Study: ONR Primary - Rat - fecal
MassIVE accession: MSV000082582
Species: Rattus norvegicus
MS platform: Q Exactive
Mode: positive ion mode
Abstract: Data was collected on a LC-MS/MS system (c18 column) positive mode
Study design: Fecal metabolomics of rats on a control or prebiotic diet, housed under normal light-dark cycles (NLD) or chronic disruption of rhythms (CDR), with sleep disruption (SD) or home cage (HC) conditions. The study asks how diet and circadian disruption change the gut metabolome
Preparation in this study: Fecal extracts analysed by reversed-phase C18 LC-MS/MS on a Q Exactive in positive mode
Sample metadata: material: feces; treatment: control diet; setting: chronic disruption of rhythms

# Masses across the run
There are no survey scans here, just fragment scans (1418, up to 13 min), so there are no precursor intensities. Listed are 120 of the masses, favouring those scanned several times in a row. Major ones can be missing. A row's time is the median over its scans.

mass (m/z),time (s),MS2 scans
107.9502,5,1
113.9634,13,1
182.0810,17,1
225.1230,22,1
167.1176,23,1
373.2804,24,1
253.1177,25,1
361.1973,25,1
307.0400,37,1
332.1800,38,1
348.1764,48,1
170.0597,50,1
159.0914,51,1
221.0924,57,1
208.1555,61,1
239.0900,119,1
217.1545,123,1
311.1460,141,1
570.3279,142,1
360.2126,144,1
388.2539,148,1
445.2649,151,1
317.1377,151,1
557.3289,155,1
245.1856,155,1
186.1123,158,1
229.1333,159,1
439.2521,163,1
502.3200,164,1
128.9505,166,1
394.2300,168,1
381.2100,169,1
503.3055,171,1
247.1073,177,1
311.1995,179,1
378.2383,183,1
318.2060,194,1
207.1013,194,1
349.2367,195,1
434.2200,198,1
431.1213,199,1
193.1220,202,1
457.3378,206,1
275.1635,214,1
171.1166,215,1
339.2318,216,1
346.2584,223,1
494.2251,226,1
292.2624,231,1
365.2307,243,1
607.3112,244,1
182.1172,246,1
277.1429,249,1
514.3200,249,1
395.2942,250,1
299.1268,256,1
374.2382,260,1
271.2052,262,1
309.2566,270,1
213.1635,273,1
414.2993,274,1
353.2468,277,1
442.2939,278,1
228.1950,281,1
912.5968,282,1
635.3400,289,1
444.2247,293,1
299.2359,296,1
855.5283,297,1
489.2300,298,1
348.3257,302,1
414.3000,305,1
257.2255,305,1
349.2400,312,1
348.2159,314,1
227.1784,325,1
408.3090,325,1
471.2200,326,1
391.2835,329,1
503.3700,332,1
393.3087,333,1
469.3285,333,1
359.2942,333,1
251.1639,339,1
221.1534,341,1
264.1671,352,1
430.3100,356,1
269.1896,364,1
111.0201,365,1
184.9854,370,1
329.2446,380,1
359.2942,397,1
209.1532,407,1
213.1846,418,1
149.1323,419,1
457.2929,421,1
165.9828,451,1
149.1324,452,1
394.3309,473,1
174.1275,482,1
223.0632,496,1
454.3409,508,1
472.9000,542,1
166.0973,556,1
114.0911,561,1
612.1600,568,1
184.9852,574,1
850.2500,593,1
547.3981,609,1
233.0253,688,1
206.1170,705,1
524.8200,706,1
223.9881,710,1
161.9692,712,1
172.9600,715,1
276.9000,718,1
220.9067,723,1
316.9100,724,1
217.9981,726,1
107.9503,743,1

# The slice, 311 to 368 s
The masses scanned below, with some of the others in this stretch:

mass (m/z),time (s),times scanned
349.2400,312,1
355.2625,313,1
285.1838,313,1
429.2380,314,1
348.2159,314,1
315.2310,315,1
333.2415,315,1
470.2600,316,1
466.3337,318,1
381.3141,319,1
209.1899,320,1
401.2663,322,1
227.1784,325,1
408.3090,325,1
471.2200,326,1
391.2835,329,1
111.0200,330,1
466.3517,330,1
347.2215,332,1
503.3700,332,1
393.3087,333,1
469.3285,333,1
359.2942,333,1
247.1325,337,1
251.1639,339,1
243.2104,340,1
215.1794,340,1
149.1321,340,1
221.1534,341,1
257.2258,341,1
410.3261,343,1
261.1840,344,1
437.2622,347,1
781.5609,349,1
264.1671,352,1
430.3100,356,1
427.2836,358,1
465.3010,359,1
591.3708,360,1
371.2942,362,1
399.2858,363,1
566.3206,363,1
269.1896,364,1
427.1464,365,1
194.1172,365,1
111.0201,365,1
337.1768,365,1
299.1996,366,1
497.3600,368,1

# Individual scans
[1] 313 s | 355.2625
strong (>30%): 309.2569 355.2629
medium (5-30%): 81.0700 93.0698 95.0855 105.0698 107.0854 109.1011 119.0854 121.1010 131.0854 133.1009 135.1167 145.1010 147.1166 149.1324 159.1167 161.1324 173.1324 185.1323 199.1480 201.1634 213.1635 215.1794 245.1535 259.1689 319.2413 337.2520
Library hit: 12-Ketolithocholic acid; C24H38O4; [M+H-2H2O]+; C12CCC3C(CC(=O)C4(C)C(C(C)CCC(=O)O)CCC34)C1(C)CCC(O)C2. No standard was run, so an isomer is possible.
Annotated peaks: 95.0855 = C7H11+ | 105.0698 = C8H9+ | 107.0854 = C8H11+ | 109.1011 = C8H13+ | 119.0854 = C9H11+ | 121.1010 = C9H13+ | 131.0854 = C10H11+ | 133.1009 = C10H13+ | 135.1167 = C10H15+ | 145.1010 = C11H13+ | 147.1166 = C11H15+ | 149.1324 = C11H17+ | 159.1167 = C12H15+ | 161.1324 = C12H17+ | 173.1324 = C13H17+ | 185.1323 = C14H17+ | 199.1480 = C15H19+ | 201.1634 = C15H21+ | 213.1635 = C16H21+ | 215.1794 = C16H23+ | 245.1535 = C16H21O2+ | 259.1689 = C17H23O2+ (C7H12 lost) | 309.2569 = C23H33+ (CH2O2 lost) | 319.2413 = C24H31+ (2 H2O lost) | 337.2520 = C24H33O+ (H2O lost) | 355.2629 = precursor

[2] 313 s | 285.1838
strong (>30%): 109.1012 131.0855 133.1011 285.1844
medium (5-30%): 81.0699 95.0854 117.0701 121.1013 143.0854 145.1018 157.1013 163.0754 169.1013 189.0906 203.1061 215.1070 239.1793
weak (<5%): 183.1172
The ion is C19H25O2+. Confidence 1.00.
Annotated peaks: 81.0699 = C6H9+ | 95.0854 = C7H11+ | 109.1012 = C8H13+ | 117.0701 = C9H9+ | 121.1013 = C9H13+ | 131.0855 = C10H11+ | 133.1011 = C10H13+ | 143.0854 = C11H11+ | 145.1018 = C11H13+ | 157.1013 = C12H13+ | 163.0754 = C10H11O2+ | 169.1013 = C13H13+ | 183.1172 = C14H15+ | 189.0906 = C12H13O2+ (C7H12 lost) | 203.1061 = C13H15O2+ (C6H10 lost) | 215.1070 = C14H15O2+ (C5H10 lost) | 239.1793 = C18H23+ (CH2O2 lost) | 285.1844 = precursor

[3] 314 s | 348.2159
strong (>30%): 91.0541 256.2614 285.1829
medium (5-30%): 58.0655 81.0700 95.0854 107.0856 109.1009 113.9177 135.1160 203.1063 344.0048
The ion is C20H30NO4+. Confidence 1.00.
Annotated peaks: 81.0700 = C6H9+ | 91.0541 = C7H7+ | 95.0854 = C7H11+ | 107.0856 = C8H11+ | 109.1009 = C8H13+ | 135.1160 = C10H15+ | 203.1063 = C13H15O2+

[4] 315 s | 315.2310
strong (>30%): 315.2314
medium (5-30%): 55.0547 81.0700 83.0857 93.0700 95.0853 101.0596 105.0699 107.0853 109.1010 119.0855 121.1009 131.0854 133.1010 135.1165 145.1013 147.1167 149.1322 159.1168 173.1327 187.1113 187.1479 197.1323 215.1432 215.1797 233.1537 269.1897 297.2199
The ion is C21H31O2+. Confidence 1.00.
Annotated peaks: 55.0547 = C4H7+ | 81.0700 = C6H9+ | 83.0857 = C6H11+ | 93.0700 = C7H9+ | 95.0853 = C7H11+ | 101.0596 = C5H9O2+ | 105.0699 = C8H9+ | 107.0853 = C8H11+ | 109.1010 = C8H13+ | 119.0855 = C9H11+ | 121.1009 = C9H13+ | 131.0854 = C10H11+ | 133.1010 = C10H13+ | 135.1165 = C10H15+ | 145.1013 = C11H13+ | 147.1167 = C11H15+ | 149.1322 = C11H17+ | 159.1168 = C12H15+ | 173.1327 = C13H17+ | 187.1113 = C13H15O+ | 187.1479 = C14H19+ | 197.1323 = C15H17+ | 215.1432 = C15H19O+ | 215.1797 = C16H23+ | 233.1537 = C15H21O2+ (C6H10 lost) | 269.1897 = C19H25O+ (C2H6O lost) | 297.2199 = C21H29O+ (H2O lost) | 315.2314 = precursor

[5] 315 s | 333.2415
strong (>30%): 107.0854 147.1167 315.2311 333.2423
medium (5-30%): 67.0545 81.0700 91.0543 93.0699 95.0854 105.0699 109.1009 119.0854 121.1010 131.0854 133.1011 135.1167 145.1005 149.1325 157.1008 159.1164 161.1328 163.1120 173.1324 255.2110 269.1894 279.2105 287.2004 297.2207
Ion C21H33O3+, likely [M+H]+ of C21H32O3; structure open. Confidence 0.87.
Annotated peaks: 67.0545 = C5H7+ | 81.0700 = C6H9+ | 91.0543 = C7H7+ | 93.0699 = C7H9+ | 95.0854 = C7H11+ | 105.0699 = C8H9+ | 107.0854 = C8H11+ | 109.1009 = C8H13+ | 119.0854 = C9H11+ | 121.1010 = C9H13+ | 131.0854 = C10H11+ | 133.1011 = C10H13+ | 135.1167 = C10H15+ | 145.1005 = C11H13+ | 147.1167 = C11H15+ | 149.1325 = C11H17+ | 157.1008 = C12H13+ | 159.1164 = C12H15+ | 161.1328 = C12H17+ | 163.1120 = C11H15O+ | 173.1324 = C13H17+ | 255.2110 = C19H27+ (C2H6O3 lost) | 269.1894 = C19H25O+ | 279.2105 = C21H27+ (3 H2O lost) | 287.2004 = C19H27O2+ (C2H6O lost) | 297.2207 = C21H29O+ (2 H2O lost) | 315.2311 = C21H31O2+ (H2O lost) | 333.2423 = precursor

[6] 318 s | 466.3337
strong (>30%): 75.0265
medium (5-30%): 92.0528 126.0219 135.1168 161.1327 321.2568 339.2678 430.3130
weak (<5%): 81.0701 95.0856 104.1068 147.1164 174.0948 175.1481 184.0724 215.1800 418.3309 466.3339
Ion C27H48NO3S+, likely [M+H]+ of C27H47NO3S; structure open. Confidence 0.84. Likely class: Steroids and steroid derivatives.
Ranked candidates for C27H47NO3S [M+H]+: CSCCNC(=O)CCC(C)C1CCC2C3CCC4CC(O)CCC4(C)C3CC(O)C12C, p=16% | CSCCNC(=O)CCC(C)C1CCC2C3C(O)CC4CC(O)CCC4(C)C3CCC12C, p=11% | CSCCNC(=O)CCC(C)C1CCC2C3CC(O)C4CC(O)CCC4(C)C3CCC12C (in silico), p=3% | not listed, p=70%
Annotated peaks: 75.0265 = C3H7S+ | 81.0701 = C6H9+ | 92.0528 = C3H10NS+ | 95.0856 = C7H11+ | 104.1068 = C5H14NO+ | 126.0219 = C2H8NO3S+ | 135.1168 = C10H15+ | 147.1164 = C11H15+ | 161.1327 = C12H17+ | 174.0948 = C8H16NOS+ | 175.1481 = C13H19+ | 215.1800 = C16H23+ | 321.2568 = C24H33+ | 339.2678 = C24H35O+ | 418.3309 = C26H44NO3+ (CH4S lost) | 430.3130 = C27H44NOS+ (2 H2O lost) | 466.3339 = precursor

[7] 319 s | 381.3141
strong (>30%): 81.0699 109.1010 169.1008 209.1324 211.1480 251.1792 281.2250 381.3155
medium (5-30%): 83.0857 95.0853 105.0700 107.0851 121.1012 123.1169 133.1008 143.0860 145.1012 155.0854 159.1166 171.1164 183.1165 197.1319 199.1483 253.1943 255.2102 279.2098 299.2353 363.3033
The ion is C27H41O+. Confidence 1.00. Likely class: Steroids and steroid derivatives.
Annotated peaks: 81.0699 = C6H9+ | 83.0857 = C6H11+ | 95.0853 = C7H11+ | 105.0700 = C8H9+ | 107.0851 = C8H11+ | 109.1010 = C8H13+ | 121.1012 = C9H13+ | 123.1169 = C9H15+ | 133.1008 = C10H13+ | 143.0860 = C11H11+ | 145.1012 = C11H13+ | 155.0854 = C12H11+ | 159.1166 = C12H15+ | 169.1008 = C13H13+ | 171.1164 = C13H15+ | 183.1165 = C14H15+ | 197.1319 = C15H17+ | 199.1483 = C15H19+ | 209.1324 = C16H17+ | 211.1480 = C16H19+ | 251.1792 = C19H23+ | 253.1943 = C19H25+ | 255.2102 = C19H27+ | 279.2098 = C21H27+ | 281.2250 = C21H29+ | 363.3033 = C27H39+ (H2O lost) | 381.3155 = precursor

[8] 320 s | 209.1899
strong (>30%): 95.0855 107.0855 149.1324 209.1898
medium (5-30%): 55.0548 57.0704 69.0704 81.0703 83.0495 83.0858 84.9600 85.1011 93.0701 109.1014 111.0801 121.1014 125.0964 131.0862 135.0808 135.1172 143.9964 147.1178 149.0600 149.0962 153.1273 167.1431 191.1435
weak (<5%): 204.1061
The ion is C14H25O+. Confidence 1.00.
Annotated peaks: 55.0548 = C4H7+ | 57.0704 = C4H9+ | 69.0704 = C5H9+ | 81.0703 = C6H9+ | 83.0495 = C5H7O+ | 83.0858 = C6H11+ | 85.1011 = C6H13+ | 93.0701 = C7H9+ | 95.0855 = C7H11+ | 107.0855 = C8H11+ | 109.1014 = C8H13+ | 111.0801 = C7H11O+ (C7H14 lost) | 121.1014 = C9H13+ (C5H12O lost) | 125.0964 = C8H13O+ (C6H12 lost) | 135.1172 = C10H15+ (C4H10O lost) | 149.1324 = C11H17+ (C3H8O lost) | 153.1273 = C10H17O+ (C4H8 lost) | 167.1431 = C11H19O+ (C3H6 lost) | 209.1898 = precursor

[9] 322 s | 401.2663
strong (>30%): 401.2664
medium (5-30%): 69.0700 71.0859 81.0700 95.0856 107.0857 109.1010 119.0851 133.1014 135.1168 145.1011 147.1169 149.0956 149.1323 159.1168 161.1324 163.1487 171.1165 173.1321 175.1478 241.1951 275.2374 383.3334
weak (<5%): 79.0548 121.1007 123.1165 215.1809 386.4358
Ion formula probably C25H37O4+. This scan alone may not settle the call. Confidence 0.87.
Annotated peaks: 69.0700 = C5H9+ | 71.0859 = C5H11+ | 79.0548 = C6H7+ | 81.0700 = C6H9+ | 95.0856 = C7H11+ | 107.0857 = C8H11+ | 109.1010 = C8H13+ | 119.0851 = C9H11+ | 121.1007 = C9H13+ | 123.1165 = C9H15+ | 133.1014 = C10H13+ | 135.1168 = C10H15+ | 145.1011 = C11H13+ | 147.1169 = C11H15+ | 149.0956 = C10H13O+ | 149.1323 = C11H17+ | 159.1168 = C12H15+ | 161.1324 = C12H17+ | 163.1487 = C12H19+ | 171.1165 = C13H15+ | 173.1321 = C13H17+ | 175.1478 = C13H19+ | 241.1951 = C18H25+ | 275.2374 = C19H31O+ | 401.2664 = precursor

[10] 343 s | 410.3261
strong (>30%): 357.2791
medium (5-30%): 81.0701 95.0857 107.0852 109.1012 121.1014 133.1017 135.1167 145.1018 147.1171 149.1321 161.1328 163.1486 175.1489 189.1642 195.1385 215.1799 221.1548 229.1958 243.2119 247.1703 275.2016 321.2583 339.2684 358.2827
[M+NH4]+ of Deoxycholic acid (C24H40O4); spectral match. CC(CCC(=O)O)C1CCC2C3CCC4CC(O)CCC4(C)C3CC(O)C12C Could also be ChenoDeoxyCholic acid (CC(CCC(=O)O)C1CCC2C3C(O)CC4CC(O)CCC4(C)C3CCC12C).
Annotated peaks: 81.0701 = C6H9+ | 95.0857 = C7H11+ | 107.0852 = C8H11+ | 109.1012 = C8H13+ | 121.1014 = C9H13+ | 133.1017 = C10H13+ | 135.1167 = C10H15+ | 145.1018 = C11H13+ | 147.1171 = C11H15+ | 149.1321 = C11H17+ | 161.1328 = C12H17+ | 163.1486 = C12H19+ | 175.1489 = C13H19+ | 189.1642 = C14H21+ | 195.1385 = C12H19O2+ | 215.1799 = C16H23+ | 321.2583 = C24H33+ | 339.2684 = C24H35O+ | 357.2791 = C24H37O2+ (2 H2O + NH3 lost)

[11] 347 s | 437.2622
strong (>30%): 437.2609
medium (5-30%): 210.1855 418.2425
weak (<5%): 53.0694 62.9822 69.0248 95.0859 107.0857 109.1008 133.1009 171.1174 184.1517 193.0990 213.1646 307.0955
Comes out with scan 10, and the two masses fit one molecule, C24H40O4, as [M+NH4]+ there and [M+2Na-H]+ here. Going by this scan only: Fragments with one fitting formula: 171.1174 C13H15+, 133.1009 C10H13+, 109.1008 C8H13+, 107.0857 C8H11+, 95.0859 C7H11+.

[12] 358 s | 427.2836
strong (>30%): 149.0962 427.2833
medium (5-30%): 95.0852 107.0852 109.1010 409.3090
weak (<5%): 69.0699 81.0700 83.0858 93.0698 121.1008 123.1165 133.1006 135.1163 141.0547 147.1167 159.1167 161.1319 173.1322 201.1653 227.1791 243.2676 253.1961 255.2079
Ion formula probably C27H39O4+. Confidence 0.73.
Annotated peaks: 69.0699 = C5H9+ | 81.0700 = C6H9+ | 83.0858 = C6H11+ | 93.0698 = C7H9+ | 95.0852 = C7H11+ | 107.0852 = C8H11+ | 109.1010 = C8H13+ | 121.1008 = C9H13+ | 123.1165 = C9H15+ | 133.1006 = C10H13+ | 135.1163 = C10H15+ | 141.0547 = C7H9O3+ | 147.1167 = C11H15+ | 149.0962 = C10H13O+ | 159.1167 = C12H15+ | 161.1319 = C12H17+ | 173.1322 = C13H17+ | 227.1791 = C17H23+ | 253.1961 = C19H25+ | 427.2833 = precursor

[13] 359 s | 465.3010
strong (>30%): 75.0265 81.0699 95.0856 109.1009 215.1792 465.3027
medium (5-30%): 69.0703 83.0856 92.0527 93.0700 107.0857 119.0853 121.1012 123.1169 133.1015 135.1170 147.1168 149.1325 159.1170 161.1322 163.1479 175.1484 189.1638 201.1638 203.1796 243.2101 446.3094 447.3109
Ion C27H45O4S+, likely [M+H-2H2O]+ of C27H48O6S; structure open. This scan alone may not settle the call. Confidence 0.78.
Ranked candidates: CC(CCCC(C)C1CCC2C3C(O)CC4CC(O)CCC4(C)C3CCC12C)COS(=O)(=O)O as [M+H-2H2O]+ (in silico), p=8% | CC(C)=CCCC(C)C1CCC2C3CC=C4CC(OS(=O)(=O)O)CCC4(C)C3CCC12C as [M+H]+, p=6% | CC(C)C(CCC(C)C1CCC2C3C(O)CC4CC(O)CCC4(C)C3CCC12C)OS(=O)(=O)O as [M+H-2H2O]+, p=4% | not listed, p=82%
Annotated peaks: 69.0703 = C5H9+ | 75.0265 = C3H7S+ | 81.0699 = C6H9+ | 83.0856 = C6H11+ | 93.0700 = C7H9+ | 95.0856 = C7H11+ | 107.0857 = C8H11+ | 109.1009 = C8H13+ | 119.0853 = C9H11+ | 121.1012 = C9H13+ | 123.1169 = C9H15+ | 133.1015 = C10H13+ | 135.1170 = C10H15+ | 147.1168 = C11H15+ | 149.1325 = C11H17+ | 159.1170 = C12H15+ | 161.1322 = C12H17+ | 163.1479 = C12H19+ | 175.1484 = C13H19+ | 189.1638 = C14H21+ | 201.1638 = C15H21+ | 203.1796 = C15H23+ | 215.1792 = C16H23+ | 243.2101 = C18H27+ | 465.3027 = precursor

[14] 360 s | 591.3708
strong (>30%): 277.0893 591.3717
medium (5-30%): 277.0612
Tentatively CCCCCCCCCC(=O)OCCOCCOCCOCCOCCOCCOCCOCCOCCO (C28H56O11, [M+Na]+). This ion alone may not settle the call. Confidence 0.54.
Annotated peaks: 277.0893 = C9H18NaO8+ | 591.3717 = precursor

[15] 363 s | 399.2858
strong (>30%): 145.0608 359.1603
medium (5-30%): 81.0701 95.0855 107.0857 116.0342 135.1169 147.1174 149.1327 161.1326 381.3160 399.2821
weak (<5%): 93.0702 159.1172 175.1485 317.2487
Fragments with one fitting formula: 161.1326 C12H17+, 149.1327 C11H17+, 147.1174 C11H15+, 145.0608 C5H9N2O3+, 135.1169 C10H15+, 116.0342 C4H6NO3+, 107.0857 C8H11+, 95.0855 C7H11+, 81.0701 C6H9+.

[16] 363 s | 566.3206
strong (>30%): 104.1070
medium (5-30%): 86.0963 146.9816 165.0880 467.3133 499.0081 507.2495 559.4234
A weak lead: LPC 20:4, C28H50NO7P, [M+Na]+. Confidence 0.54.
Annotated peaks: 86.0963 = C5H12N+ | 104.1070 = C5H14NO+ | 146.9816 = C2H5NaO4P+ | 165.0880 = C8H14NaO2+ | 507.2495 = C25H41NaO7P+ (C3H9N lost)

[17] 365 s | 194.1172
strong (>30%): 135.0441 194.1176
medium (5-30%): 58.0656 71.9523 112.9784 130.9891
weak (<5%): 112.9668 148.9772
Ion C11H16NO2+, likely [M]+ of C11H16NO2; structure open. Confidence 0.80.
Ranked candidates for C11H16NO2 [M]+: (4-carboxyphenyl)methyl-trimethylazanium, C[N+](C)(C)Cc1ccc(C(=O)O)cc1, p=48% | (3-carboxyphenyl)methyl-trimethylazanium, C[N+](C)(C)Cc1cccc(C(=O)O)c1, p=3% | not listed, p=49%
Annotated peaks: 58.0656 = C3H8N+ | 135.0441 = C8H7O2+ (C3H9N lost) | 194.1176 = precursor

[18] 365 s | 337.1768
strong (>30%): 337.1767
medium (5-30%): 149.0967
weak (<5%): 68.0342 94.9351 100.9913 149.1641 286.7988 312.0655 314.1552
Ion formula probably C18H21N6O+. This scan alone may not settle the call.

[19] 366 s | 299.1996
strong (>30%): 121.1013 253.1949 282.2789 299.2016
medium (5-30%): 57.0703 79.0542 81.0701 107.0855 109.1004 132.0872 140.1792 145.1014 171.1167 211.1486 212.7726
Ion formula probably C20H27O2+. Confidence 0.74.
Annotated peaks: 57.0703 = C4H9+ | 79.0542 = C6H7+ | 81.0701 = C6H9+ | 107.0855 = C8H11+ | 109.1004 = C8H13+ | 121.1013 = C9H13+ | 145.1014 = C11H13+ | 171.1167 = C13H15+ | 211.1486 = C16H19+ (C4H8O2 lost) | 253.1949 = C19H25+ (CH2O2 lost) | 299.2016 = precursor

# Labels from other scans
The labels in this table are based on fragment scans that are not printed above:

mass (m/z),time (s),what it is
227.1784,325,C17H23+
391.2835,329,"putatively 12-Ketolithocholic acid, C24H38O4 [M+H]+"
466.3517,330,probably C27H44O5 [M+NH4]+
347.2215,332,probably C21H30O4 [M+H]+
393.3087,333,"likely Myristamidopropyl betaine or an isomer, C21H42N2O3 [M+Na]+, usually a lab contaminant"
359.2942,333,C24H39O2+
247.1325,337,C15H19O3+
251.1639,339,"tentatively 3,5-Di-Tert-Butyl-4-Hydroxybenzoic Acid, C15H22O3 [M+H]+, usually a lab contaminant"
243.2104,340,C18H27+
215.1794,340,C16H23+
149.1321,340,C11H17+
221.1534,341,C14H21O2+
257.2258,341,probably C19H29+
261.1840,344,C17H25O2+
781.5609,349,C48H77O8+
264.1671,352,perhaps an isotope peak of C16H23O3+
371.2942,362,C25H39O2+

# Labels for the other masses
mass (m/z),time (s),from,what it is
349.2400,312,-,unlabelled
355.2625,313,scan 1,"putatively 12-Ketolithocholic acid, C24H38O4 [M+H-2H2O]+"
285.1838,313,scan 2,C19H25O2+
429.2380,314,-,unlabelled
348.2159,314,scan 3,C20H30NO4+
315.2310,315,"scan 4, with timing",probably [M+H-H2O]+ of the molecule that gives 333.2415 (C21H32O3)
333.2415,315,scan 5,probably C21H32O3 [M+H]+
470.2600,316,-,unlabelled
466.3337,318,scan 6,probably C27H47NO3S [M+H]+
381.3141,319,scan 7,C27H41O+
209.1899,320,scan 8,C14H25O+
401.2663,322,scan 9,tentatively C25H37O4+
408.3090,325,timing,probably [M+NH4]+ of the molecule that gives 391.2835 (putatively 12-Ketolithocholic acid)
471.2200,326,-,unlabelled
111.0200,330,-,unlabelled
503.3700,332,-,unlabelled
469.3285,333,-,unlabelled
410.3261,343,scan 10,"putatively Deoxycholic acid or an isomer, C24H40O4 [M+NH4]+"
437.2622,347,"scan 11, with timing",probably [M+2Na-H]+ of the molecule that gives 410.3261 (putatively Deoxycholic acid or an isomer)
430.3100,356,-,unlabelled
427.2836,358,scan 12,tentatively C27H39O4+
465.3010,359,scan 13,probably C27H48O6S [M+H-2H2O]+
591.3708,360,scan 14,"tentatively CCCCCCCCCC(=O)OCCOCCOCCOCCOCCOCCOCCOCCOCCO, C28H56O11 [M+Na]+, usually a lab contaminant"
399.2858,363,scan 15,unlabelled
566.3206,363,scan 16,"tentatively LPC 20:4, C28H50NO7P [M+Na]+"
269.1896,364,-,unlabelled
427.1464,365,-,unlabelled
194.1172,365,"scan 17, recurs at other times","probably C11H16NO2 [M]+ (perhaps background, or a peak's tail)"
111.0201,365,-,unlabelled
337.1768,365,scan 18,tentatively C18H21N6O+
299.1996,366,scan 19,tentatively C20H27O2+
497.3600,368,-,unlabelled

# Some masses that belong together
- At 315 s, 2 masses probably come from one molecule, C21H32O3: 333.2415 [M+H]+ and 315.2310 [M+H-H2O]+.
- At 329 s, 2 masses probably come from one molecule, putatively 12-Ketolithocholic acid (C24H38O4): 391.2835 [M+H]+ and 408.3090 [M+NH4]+.
- At 343 s, 2 masses probably come from one molecule, putatively Deoxycholic acid or an isomer (C24H40O4): 410.3261 [M+NH4]+ and 437.2622 [M+2Na-H]+.